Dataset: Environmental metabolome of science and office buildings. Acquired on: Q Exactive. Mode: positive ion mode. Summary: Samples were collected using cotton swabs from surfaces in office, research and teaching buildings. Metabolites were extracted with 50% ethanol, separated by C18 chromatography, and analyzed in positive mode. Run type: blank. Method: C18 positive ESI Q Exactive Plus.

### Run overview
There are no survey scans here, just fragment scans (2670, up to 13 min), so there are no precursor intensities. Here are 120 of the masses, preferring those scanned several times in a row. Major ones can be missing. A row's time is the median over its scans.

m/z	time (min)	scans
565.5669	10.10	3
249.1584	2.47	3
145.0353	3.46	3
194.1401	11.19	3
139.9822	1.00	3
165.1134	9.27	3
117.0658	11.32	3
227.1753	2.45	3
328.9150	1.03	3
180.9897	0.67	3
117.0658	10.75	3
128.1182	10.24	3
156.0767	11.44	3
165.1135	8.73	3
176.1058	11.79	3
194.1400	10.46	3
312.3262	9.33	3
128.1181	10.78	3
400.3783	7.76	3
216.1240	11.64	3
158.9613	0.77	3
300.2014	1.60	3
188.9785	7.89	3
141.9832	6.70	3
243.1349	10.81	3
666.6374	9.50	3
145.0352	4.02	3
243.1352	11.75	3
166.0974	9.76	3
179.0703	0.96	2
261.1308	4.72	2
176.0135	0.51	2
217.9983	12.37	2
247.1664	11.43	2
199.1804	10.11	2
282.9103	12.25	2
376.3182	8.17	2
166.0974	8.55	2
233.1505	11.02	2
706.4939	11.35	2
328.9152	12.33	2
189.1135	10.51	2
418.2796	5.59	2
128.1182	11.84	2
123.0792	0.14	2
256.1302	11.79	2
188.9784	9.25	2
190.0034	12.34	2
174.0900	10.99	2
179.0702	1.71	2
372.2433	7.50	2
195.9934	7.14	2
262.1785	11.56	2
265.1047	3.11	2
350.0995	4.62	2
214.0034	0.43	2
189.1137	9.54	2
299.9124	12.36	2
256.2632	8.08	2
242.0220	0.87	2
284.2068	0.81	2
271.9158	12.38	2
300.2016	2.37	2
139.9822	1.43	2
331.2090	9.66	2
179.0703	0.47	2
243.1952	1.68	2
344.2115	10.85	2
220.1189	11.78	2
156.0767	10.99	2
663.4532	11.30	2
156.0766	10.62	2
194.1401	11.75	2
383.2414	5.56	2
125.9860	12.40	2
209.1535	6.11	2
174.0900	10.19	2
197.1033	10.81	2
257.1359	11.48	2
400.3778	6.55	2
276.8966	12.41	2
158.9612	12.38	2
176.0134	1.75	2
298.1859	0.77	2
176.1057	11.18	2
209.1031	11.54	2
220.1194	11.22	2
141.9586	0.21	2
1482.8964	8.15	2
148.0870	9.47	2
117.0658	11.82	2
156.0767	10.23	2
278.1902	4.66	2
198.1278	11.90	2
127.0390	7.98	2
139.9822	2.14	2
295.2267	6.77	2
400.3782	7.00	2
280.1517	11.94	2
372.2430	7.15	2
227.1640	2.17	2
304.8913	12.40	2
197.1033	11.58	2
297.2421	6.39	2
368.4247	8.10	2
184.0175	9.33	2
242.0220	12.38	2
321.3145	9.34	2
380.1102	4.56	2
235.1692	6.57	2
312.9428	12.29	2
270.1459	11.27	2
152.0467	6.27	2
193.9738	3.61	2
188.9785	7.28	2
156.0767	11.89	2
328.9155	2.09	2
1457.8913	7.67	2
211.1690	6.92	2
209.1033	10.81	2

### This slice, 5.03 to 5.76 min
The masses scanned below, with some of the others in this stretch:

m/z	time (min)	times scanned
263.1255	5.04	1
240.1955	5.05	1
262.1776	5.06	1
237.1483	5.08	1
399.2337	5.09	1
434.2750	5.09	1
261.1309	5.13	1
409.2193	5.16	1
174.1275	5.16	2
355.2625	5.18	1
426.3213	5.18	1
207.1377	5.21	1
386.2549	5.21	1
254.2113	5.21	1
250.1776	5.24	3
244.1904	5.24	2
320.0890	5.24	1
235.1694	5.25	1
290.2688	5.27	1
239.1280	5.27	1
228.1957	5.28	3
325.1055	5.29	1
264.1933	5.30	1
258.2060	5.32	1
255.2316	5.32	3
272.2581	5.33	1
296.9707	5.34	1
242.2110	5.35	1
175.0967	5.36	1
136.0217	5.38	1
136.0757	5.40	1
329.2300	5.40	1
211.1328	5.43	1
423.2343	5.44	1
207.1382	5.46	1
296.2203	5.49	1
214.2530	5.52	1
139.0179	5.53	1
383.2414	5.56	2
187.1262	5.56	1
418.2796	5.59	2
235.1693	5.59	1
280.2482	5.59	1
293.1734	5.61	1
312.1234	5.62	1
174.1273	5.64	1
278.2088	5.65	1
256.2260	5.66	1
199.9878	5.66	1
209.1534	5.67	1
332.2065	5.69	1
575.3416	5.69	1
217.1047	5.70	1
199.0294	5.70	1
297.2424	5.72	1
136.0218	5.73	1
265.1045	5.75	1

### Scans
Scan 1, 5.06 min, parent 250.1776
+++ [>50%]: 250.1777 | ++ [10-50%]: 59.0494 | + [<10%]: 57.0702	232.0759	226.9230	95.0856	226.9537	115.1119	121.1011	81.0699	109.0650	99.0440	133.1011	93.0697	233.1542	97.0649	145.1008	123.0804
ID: Composition C13H25NNaO2+; not identified further. Another ion of the same compound would help confirm this.
Peak assignments: 250.1777: C13H25NNaO2+ (precursor); 145.1008: C11H13+; 133.1011: C10H13+; 123.0804: C8H11O+; 121.1011: C9H13+; 115.1119: C7H15O+; 109.0650: C7H9O+; 99.0440: C5H7O2+; 97.0649: C6H9O+; 95.0856: C7H11+; 93.0697: C7H9+; 81.0699: C6H9+; 59.0494: C3H7O+; 57.0702: C4H9+

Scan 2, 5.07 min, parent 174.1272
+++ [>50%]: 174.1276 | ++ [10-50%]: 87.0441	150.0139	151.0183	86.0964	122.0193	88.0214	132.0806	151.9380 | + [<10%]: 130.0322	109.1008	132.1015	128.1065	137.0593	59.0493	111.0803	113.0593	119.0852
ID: Tentative composition C12H16N+. A better scan would help confirm this.

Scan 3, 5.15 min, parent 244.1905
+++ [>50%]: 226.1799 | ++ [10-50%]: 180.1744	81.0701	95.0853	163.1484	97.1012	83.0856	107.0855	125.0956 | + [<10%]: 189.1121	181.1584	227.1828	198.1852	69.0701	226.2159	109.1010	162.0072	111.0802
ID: Ion C13H26NO3+, likely [M+H]+ of C13H25NO3; structure open. Class: Fatty Acyls.
Peak assignments: 226.1799: C13H24NO2+; 198.1852: C12H24NO+; 181.1584: C12H21O+; 180.1744: C12H22N+; 163.1484: C12H19+; 125.0956: C8H13O+; 111.0802: C7H11O+; 109.1010: C8H13+; 107.0855: C8H11+; 97.1012: C7H13+; 95.0853: C7H11+; 83.0856: C6H11+; 81.0701: C6H9+; 69.0701: C5H9+
Candidates for C13H25NO3 [M+H]+, with the chance of each: 13-amino-13-oxotridecanoic acid, NC(=O)CCCCCCCCCCCC(=O)O (in silico): 21%; none of these: 79%

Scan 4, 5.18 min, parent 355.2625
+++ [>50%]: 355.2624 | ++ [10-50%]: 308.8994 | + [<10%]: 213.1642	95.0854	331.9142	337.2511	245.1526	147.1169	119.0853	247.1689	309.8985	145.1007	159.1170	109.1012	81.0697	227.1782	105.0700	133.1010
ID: Composition C24H35O2+; not identified further. Class: Steroids and steroid derivatives.
Peak assignments: 355.2624: C24H35O2+ (precursor); 247.1689: C16H23O2+; 245.1526: C16H21O2+; 213.1642: C16H21+; 159.1170: C12H15+; 147.1169: C11H15+; 145.1007: C11H13+; 133.1010: C10H13+; 119.0853: C9H11+; 109.1012: C8H13+; 105.0700: C8H9+; 95.0854: C7H11+; 81.0697: C6H9+

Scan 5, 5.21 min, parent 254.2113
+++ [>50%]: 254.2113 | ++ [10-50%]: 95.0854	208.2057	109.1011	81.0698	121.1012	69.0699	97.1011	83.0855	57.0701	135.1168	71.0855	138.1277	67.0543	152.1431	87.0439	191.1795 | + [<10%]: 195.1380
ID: Composition C15H28NO2+; not identified further.
Peak assignments: 254.2113: C15H28NO2+ (precursor); 208.2057: C14H26N+; 195.1380: C12H19O2+; 191.1795: C14H23+; 152.1431: C10H18N+; 135.1168: C10H15+; 121.1012: C9H13+; 109.1011: C8H13+; 97.1011: C7H13+; 95.0854: C7H11+; 87.0439: C4H7O2+; 83.0855: C6H11+; 81.0698: C6H9+; 71.0855: C5H11+; 69.0699: C5H9+; 67.0543: C5H7+; 57.0701: C4H9+

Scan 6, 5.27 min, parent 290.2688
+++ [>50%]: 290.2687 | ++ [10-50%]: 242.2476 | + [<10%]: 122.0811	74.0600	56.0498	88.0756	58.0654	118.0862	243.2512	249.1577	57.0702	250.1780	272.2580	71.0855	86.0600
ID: Composition C16H36NO3+; not identified further. Class: Organonitrogen compounds.
Peak assignments: 290.2687: C16H36NO3+ (precursor); 272.2580: C16H34NO2+; 242.2476: C15H32NO+; 122.0811: C4H12NO3+; 118.0862: C5H12NO2+; 88.0756: C4H10NO+; 86.0600: C4H8NO+; 74.0600: C3H8NO+; 71.0855: C5H11+; 58.0654: C3H8N+; 57.0702: C4H9+; 56.0498: C3H6N+

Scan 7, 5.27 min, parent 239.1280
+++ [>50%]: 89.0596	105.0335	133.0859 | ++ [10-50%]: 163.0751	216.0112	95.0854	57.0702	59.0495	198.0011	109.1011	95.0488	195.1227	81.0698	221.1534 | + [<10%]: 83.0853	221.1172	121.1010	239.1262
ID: Ion C13H19O4+, likely [M+H]+ of C13H18O4; structure open. Class: Benzene and substituted derivatives.
Peak assignments: 239.1262: C13H19O4+ (precursor); 221.1172: C13H17O3+; 163.0751: C10H11O2+; 133.0859: C6H13O3+; 121.1010: C9H13+; 109.1011: C8H13+; 105.0335: C7H5O+; 95.0854: C7H11+; 95.0488: C6H7O+; 89.0596: C4H9O2+; 83.0853: C6H11+; 81.0698: C6H9+; 59.0495: C3H7O+; 57.0702: C4H9+

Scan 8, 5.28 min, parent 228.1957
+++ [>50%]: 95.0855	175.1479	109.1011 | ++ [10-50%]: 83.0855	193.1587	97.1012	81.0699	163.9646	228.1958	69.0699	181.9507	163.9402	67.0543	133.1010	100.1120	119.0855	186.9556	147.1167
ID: Composition C13H26NO2+; not identified further. Class: Fatty Acyls.
Peak assignments: 228.1958: C13H26NO2+ (precursor); 193.1587: C13H21O+; 175.1479: C13H19+; 147.1167: C11H15+; 133.1010: C10H13+; 119.0855: C9H11+; 109.1011: C8H13+; 100.1120: C6H14N+; 97.1012: C7H13+; 95.0855: C7H11+; 83.0855: C6H11+; 81.0699: C6H9+; 69.0699: C5H9+; 67.0543: C5H7+

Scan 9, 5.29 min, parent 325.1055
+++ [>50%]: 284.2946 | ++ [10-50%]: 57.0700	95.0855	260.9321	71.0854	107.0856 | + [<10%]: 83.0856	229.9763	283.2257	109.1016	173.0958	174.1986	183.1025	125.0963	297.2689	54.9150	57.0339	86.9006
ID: Fragments with one fitting formula: 125.0963 C8H13O+, 109.1016 C8H13+, 107.0856 C8H11+, 95.0855 C7H11+, 83.0856 C6H11+, 71.0854 C5H11+, 57.0700 C4H9+, 57.0339 C3H5O+.

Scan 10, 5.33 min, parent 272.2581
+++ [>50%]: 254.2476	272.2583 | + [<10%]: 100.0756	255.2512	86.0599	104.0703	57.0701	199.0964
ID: Ion C16H34NO2+, likely [M+H]+ of C16H33NO2; structure open.
Peak assignments: 272.2583: C16H34NO2+ (precursor); 254.2476: C16H32NO+; 104.0703: C4H10NO2+; 100.0756: C5H10NO+; 86.0599: C4H8NO+; 57.0701: C4H9+
Candidates for C16H33NO2 [M+H]+, with the chance of each: CCCCCCCCCCCCN1CCOC(O)C1 (in silico): 11%; none of these: 89%

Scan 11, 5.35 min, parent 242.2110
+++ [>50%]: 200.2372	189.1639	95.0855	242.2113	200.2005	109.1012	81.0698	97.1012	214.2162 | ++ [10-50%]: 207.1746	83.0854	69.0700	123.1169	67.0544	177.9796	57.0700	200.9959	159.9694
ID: Composition C14H28NO2+; not identified further.
Peak assignments: 242.2113: C14H28NO2+ (precursor); 214.2162: C13H28NO+; 207.1746: C14H23O+; 200.2005: C12H26NO+; 189.1639: C14H21+; 123.1169: C9H15+; 109.1012: C8H13+; 97.1012: C7H13+; 95.0855: C7H11+; 83.0854: C6H11+; 81.0698: C6H9+; 69.0700: C5H9+; 67.0544: C5H7+; 57.0700: C4H9+

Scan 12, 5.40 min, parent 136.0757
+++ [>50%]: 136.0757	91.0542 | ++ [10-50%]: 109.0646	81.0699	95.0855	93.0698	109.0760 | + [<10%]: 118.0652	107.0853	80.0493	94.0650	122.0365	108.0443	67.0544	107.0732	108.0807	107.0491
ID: Composition C8H10NO+; not identified further.
Peak assignments: 136.0757: C8H10NO+ (precursor); 118.0652: C8H8N+; 109.0646: C7H9O+; 108.0807: C7H10N+; 108.0443: C6H6NO+; 107.0491: C7H7O+; 94.0650: C6H8N+; 93.0698: C7H9+; 91.0542: C7H7+; 81.0699: C6H9+; 80.0493: C5H6N+; 67.0544: C5H7+

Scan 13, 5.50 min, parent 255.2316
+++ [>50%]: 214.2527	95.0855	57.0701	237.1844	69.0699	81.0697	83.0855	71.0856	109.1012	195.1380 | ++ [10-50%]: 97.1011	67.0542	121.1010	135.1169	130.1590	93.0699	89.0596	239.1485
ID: Composition C16H31O2+; not identified further.
Peak assignments: 135.1169: C10H15+; 121.1010: C9H13+; 109.1012: C8H13+; 97.1011: C7H13+; 95.0855: C7H11+; 93.0699: C7H9+; 83.0855: C6H11+; 81.0697: C6H9+; 71.0856: C5H11+; 69.0699: C5H9+; 67.0542: C5H7+; 57.0701: C4H9+

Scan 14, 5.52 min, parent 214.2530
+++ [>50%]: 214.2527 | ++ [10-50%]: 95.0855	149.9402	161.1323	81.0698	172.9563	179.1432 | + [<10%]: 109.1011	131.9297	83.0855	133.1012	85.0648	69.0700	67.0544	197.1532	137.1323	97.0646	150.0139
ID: Tentative composition C14H32N+.

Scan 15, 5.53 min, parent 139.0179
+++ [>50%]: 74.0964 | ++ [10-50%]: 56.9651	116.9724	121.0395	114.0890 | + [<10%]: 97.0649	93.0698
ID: No annotation.

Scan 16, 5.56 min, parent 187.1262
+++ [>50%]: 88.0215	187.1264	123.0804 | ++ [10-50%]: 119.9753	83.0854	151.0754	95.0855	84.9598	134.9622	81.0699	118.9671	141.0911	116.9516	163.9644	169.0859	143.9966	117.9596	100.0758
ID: Tentative composition C9H19N2S+. This spectrum alone may not be enough to confirm it.

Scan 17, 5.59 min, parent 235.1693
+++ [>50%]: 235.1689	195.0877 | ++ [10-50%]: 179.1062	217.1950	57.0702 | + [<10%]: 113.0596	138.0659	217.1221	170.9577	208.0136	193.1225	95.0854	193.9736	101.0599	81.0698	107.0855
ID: Composition C15H23O2+; not identified further. A better scan would help confirm this.

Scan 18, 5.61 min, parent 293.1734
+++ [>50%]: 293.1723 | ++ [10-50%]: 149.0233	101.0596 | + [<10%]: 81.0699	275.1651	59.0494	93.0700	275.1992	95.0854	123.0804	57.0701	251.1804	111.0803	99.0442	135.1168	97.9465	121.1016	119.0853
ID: Fragments with one fitting formula: 135.1168 C10H15+, 123.0804 C8H11O+, 121.1016 C9H13+, 119.0853 C9H11+, 111.0803 C7H11O+, 101.0596 C5H9O2+, 99.0442 C5H7O2+, 95.0854 C7H11+, 93.0700 C7H9+, 81.0699 C6H9+, 59.0494 C3H7O+, 57.0701 C4H9+.

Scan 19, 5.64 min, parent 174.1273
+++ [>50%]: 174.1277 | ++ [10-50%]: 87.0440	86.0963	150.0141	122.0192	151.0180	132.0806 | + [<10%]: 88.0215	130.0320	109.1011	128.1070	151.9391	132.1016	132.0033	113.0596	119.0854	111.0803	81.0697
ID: Tentative composition C12H16N+. A better scan would help confirm this.

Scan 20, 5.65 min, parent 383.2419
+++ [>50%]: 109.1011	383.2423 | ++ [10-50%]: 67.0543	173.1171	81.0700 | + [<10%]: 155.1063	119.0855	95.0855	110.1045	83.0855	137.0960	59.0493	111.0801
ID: Fragments with one fitting formula: 173.1171 C9H17O3+, 155.1063 C9H15O2+, 137.0960 C9H13O+, 119.0855 C9H11+, 111.0801 C7H11O+, 109.1011 C8H13+, 95.0855 C7H11+, 83.0855 C6H11+, 81.0700 C6H9+, 67.0543 C5H7+, 59.0493 C3H7O+. Tentative formulas, best first: C21H35O6+ 0.48.

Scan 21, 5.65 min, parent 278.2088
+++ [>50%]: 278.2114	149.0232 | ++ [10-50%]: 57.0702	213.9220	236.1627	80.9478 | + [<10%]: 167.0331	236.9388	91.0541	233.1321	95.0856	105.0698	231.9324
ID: Losses from the precursor: C3H6 to 236.1627. Fragments with one fitting formula: 95.0856 C7H11+, 57.0702 C4H9+.

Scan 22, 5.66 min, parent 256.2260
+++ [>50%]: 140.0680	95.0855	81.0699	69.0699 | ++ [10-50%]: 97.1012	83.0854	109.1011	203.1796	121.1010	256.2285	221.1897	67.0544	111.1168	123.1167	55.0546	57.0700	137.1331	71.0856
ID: Ion C15H30NO2+, likely [M+NH4]+ of C15H26O2; structure open.
Peak assignments: 256.2285: C15H30NO2+ (precursor); 221.1897: C15H25O+; 203.1796: C15H23+; 137.1331: C10H17+; 123.1167: C9H15+; 121.1010: C9H13+; 111.1168: C8H15+; 109.1011: C8H13+; 97.1012: C7H13+; 95.0855: C7H11+; 83.0854: C6H11+; 81.0699: C6H9+; 71.0856: C5H11+; 69.0699: C5H9+; 67.0544: C5H7+; 57.0700: C4H9+; 55.0546: C4H7+

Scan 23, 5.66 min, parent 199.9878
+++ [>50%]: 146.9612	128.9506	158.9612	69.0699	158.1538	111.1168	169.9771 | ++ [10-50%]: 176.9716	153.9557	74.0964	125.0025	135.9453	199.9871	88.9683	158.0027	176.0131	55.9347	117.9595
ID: Likely inorganic or metal-containing ion.

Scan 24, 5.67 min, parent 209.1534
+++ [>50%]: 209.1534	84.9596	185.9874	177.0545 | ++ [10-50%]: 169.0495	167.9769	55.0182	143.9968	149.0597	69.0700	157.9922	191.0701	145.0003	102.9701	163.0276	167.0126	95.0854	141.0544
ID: Ion C13H21O2+, likely [M+H]+ of C13H20O2; structure open. Some main peaks are unassigned, so the spectrum may be mixed.

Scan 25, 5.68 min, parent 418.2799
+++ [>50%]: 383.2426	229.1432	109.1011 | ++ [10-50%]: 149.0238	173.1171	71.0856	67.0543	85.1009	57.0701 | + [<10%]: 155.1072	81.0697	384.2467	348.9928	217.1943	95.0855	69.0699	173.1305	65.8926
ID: Tentative composition C21H40NO7+.
Peak assignments: 383.2426: C21H35O6+; 229.1432: C12H21O4+; 217.1943: C16H25+; 173.1171: C9H17O3+; 155.1072: C9H15O2+; 149.0238: C8H5O3+; 109.1011: C8H13+; 95.0855: C7H11+; 85.1009: C6H13+; 81.0697: C6H9+; 71.0856: C5H11+; 69.0699: C5H9+; 67.0543: C5H7+; 57.0701: C4H9+

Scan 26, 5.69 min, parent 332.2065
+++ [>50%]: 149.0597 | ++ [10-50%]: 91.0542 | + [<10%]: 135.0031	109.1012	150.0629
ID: Tentative composition C16H30NO6+. This spectrum alone may not be enough to confirm it.
Peak assignments: 149.0597: C9H9O2+; 109.1012: C8H13+; 91.0542: C7H7+

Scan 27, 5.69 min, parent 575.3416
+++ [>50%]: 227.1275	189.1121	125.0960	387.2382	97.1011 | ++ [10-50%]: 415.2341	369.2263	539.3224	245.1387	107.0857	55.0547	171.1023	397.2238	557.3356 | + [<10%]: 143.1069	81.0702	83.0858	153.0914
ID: Tentative composition C29H51O11+.
Peak assignments: 539.3224: C29H47O9+; 387.2382: C20H35O7+; 369.2263: C20H33O6+; 245.1387: C12H21O5+; 227.1275: C12H19O4+; 189.1121: C9H17O4+; 171.1023: C9H15O3+; 153.0914: C9H13O2+; 143.1069: C8H15O2+; 125.0960: C8H13O+; 107.0857: C8H11+; 97.1011: C7H13+; 83.0858: C6H11+; 81.0702: C6H9+; 55.0547: C4H7+

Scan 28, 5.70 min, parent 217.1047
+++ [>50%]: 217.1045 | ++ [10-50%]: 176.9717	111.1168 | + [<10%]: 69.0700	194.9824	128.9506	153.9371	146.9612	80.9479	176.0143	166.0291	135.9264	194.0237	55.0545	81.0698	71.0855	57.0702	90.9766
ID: Tentative composition C8H18NaO5+. This spectrum alone may not be enough to confirm it.

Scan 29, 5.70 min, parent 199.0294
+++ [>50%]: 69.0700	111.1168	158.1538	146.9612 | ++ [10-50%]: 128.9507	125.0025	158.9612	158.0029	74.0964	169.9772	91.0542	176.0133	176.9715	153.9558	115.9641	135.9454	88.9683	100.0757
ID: Reads as iron adduct ion (FeC7H13NO2+).

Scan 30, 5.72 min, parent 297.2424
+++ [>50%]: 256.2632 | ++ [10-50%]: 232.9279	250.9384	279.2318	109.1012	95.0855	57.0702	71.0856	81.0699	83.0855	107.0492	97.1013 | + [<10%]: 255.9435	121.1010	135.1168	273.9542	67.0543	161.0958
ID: Composition C18H33O3+; not identified further.

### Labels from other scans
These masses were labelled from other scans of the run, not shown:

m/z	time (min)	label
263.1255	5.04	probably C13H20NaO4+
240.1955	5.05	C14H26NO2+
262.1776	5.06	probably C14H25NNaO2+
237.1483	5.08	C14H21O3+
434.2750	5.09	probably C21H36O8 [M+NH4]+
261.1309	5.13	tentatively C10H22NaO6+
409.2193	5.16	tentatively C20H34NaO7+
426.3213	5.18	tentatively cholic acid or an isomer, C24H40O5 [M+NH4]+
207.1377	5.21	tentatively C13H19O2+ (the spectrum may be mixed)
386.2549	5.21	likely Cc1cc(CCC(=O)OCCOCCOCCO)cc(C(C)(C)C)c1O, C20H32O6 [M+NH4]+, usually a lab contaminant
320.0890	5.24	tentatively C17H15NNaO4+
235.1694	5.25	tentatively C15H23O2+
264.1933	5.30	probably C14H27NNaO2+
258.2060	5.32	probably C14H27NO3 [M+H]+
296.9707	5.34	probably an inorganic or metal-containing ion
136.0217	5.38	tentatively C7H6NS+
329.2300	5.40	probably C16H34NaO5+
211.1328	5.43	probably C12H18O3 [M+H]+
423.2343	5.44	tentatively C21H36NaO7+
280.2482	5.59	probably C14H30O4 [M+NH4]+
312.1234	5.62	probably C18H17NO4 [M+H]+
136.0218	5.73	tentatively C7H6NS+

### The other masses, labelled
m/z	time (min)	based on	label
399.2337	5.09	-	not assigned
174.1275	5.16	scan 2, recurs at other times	tentatively C12H16N+ (perhaps background, or a peak's tail)
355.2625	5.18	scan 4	C24H35O2+
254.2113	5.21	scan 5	C15H28NO2+
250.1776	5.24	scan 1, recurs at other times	probably C13H25NNaO2+ (perhaps background, or a peak's tail)
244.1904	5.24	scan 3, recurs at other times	probably C13H25NO3 [M+H]+ (perhaps background, or a peak's tail)
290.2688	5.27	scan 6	C16H36NO3+
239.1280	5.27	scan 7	probably C13H18O4 [M+H]+
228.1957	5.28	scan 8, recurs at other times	C13H26NO2+ (perhaps background, or a peak's tail)
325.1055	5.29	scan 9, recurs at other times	not assigned (perhaps background, or a peak's tail)
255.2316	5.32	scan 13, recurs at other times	C16H31O2+ (perhaps background, or a peak's tail)
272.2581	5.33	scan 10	probably C16H33NO2 [M+H]+
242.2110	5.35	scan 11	C14H28NO2+
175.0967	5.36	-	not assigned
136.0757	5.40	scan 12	C8H10NO+
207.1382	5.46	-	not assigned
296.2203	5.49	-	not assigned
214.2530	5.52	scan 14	tentatively C14H32N+
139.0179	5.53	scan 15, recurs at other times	not assigned (perhaps background, or a peak's tail)
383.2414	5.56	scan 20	not assigned
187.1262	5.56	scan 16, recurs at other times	tentatively C9H19N2S+ (perhaps background, or a peak's tail)
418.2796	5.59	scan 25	tentatively C21H40NO7+
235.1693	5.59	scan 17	probably C15H23O2+
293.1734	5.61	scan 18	not assigned
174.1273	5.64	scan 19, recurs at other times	tentatively C12H16N+ (perhaps background, or a peak's tail)
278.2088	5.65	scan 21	not assigned
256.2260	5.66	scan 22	probably C15H26O2 [M+NH4]+
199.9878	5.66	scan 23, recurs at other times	probably an inorganic or metal-containing ion (perhaps background, or a peak's tail)
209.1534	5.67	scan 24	probably C13H20O2 [M+H]+ (the spectrum may be mixed)
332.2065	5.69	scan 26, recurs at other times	tentatively C16H30NO6+ (perhaps background, or a peak's tail)
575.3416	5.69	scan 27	tentatively C29H51O11+
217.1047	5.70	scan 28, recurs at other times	tentatively C8H18NaO5+ (perhaps background, or a peak's tail)
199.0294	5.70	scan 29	probably an iron adduct ion
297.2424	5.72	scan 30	probably C18H33O3+
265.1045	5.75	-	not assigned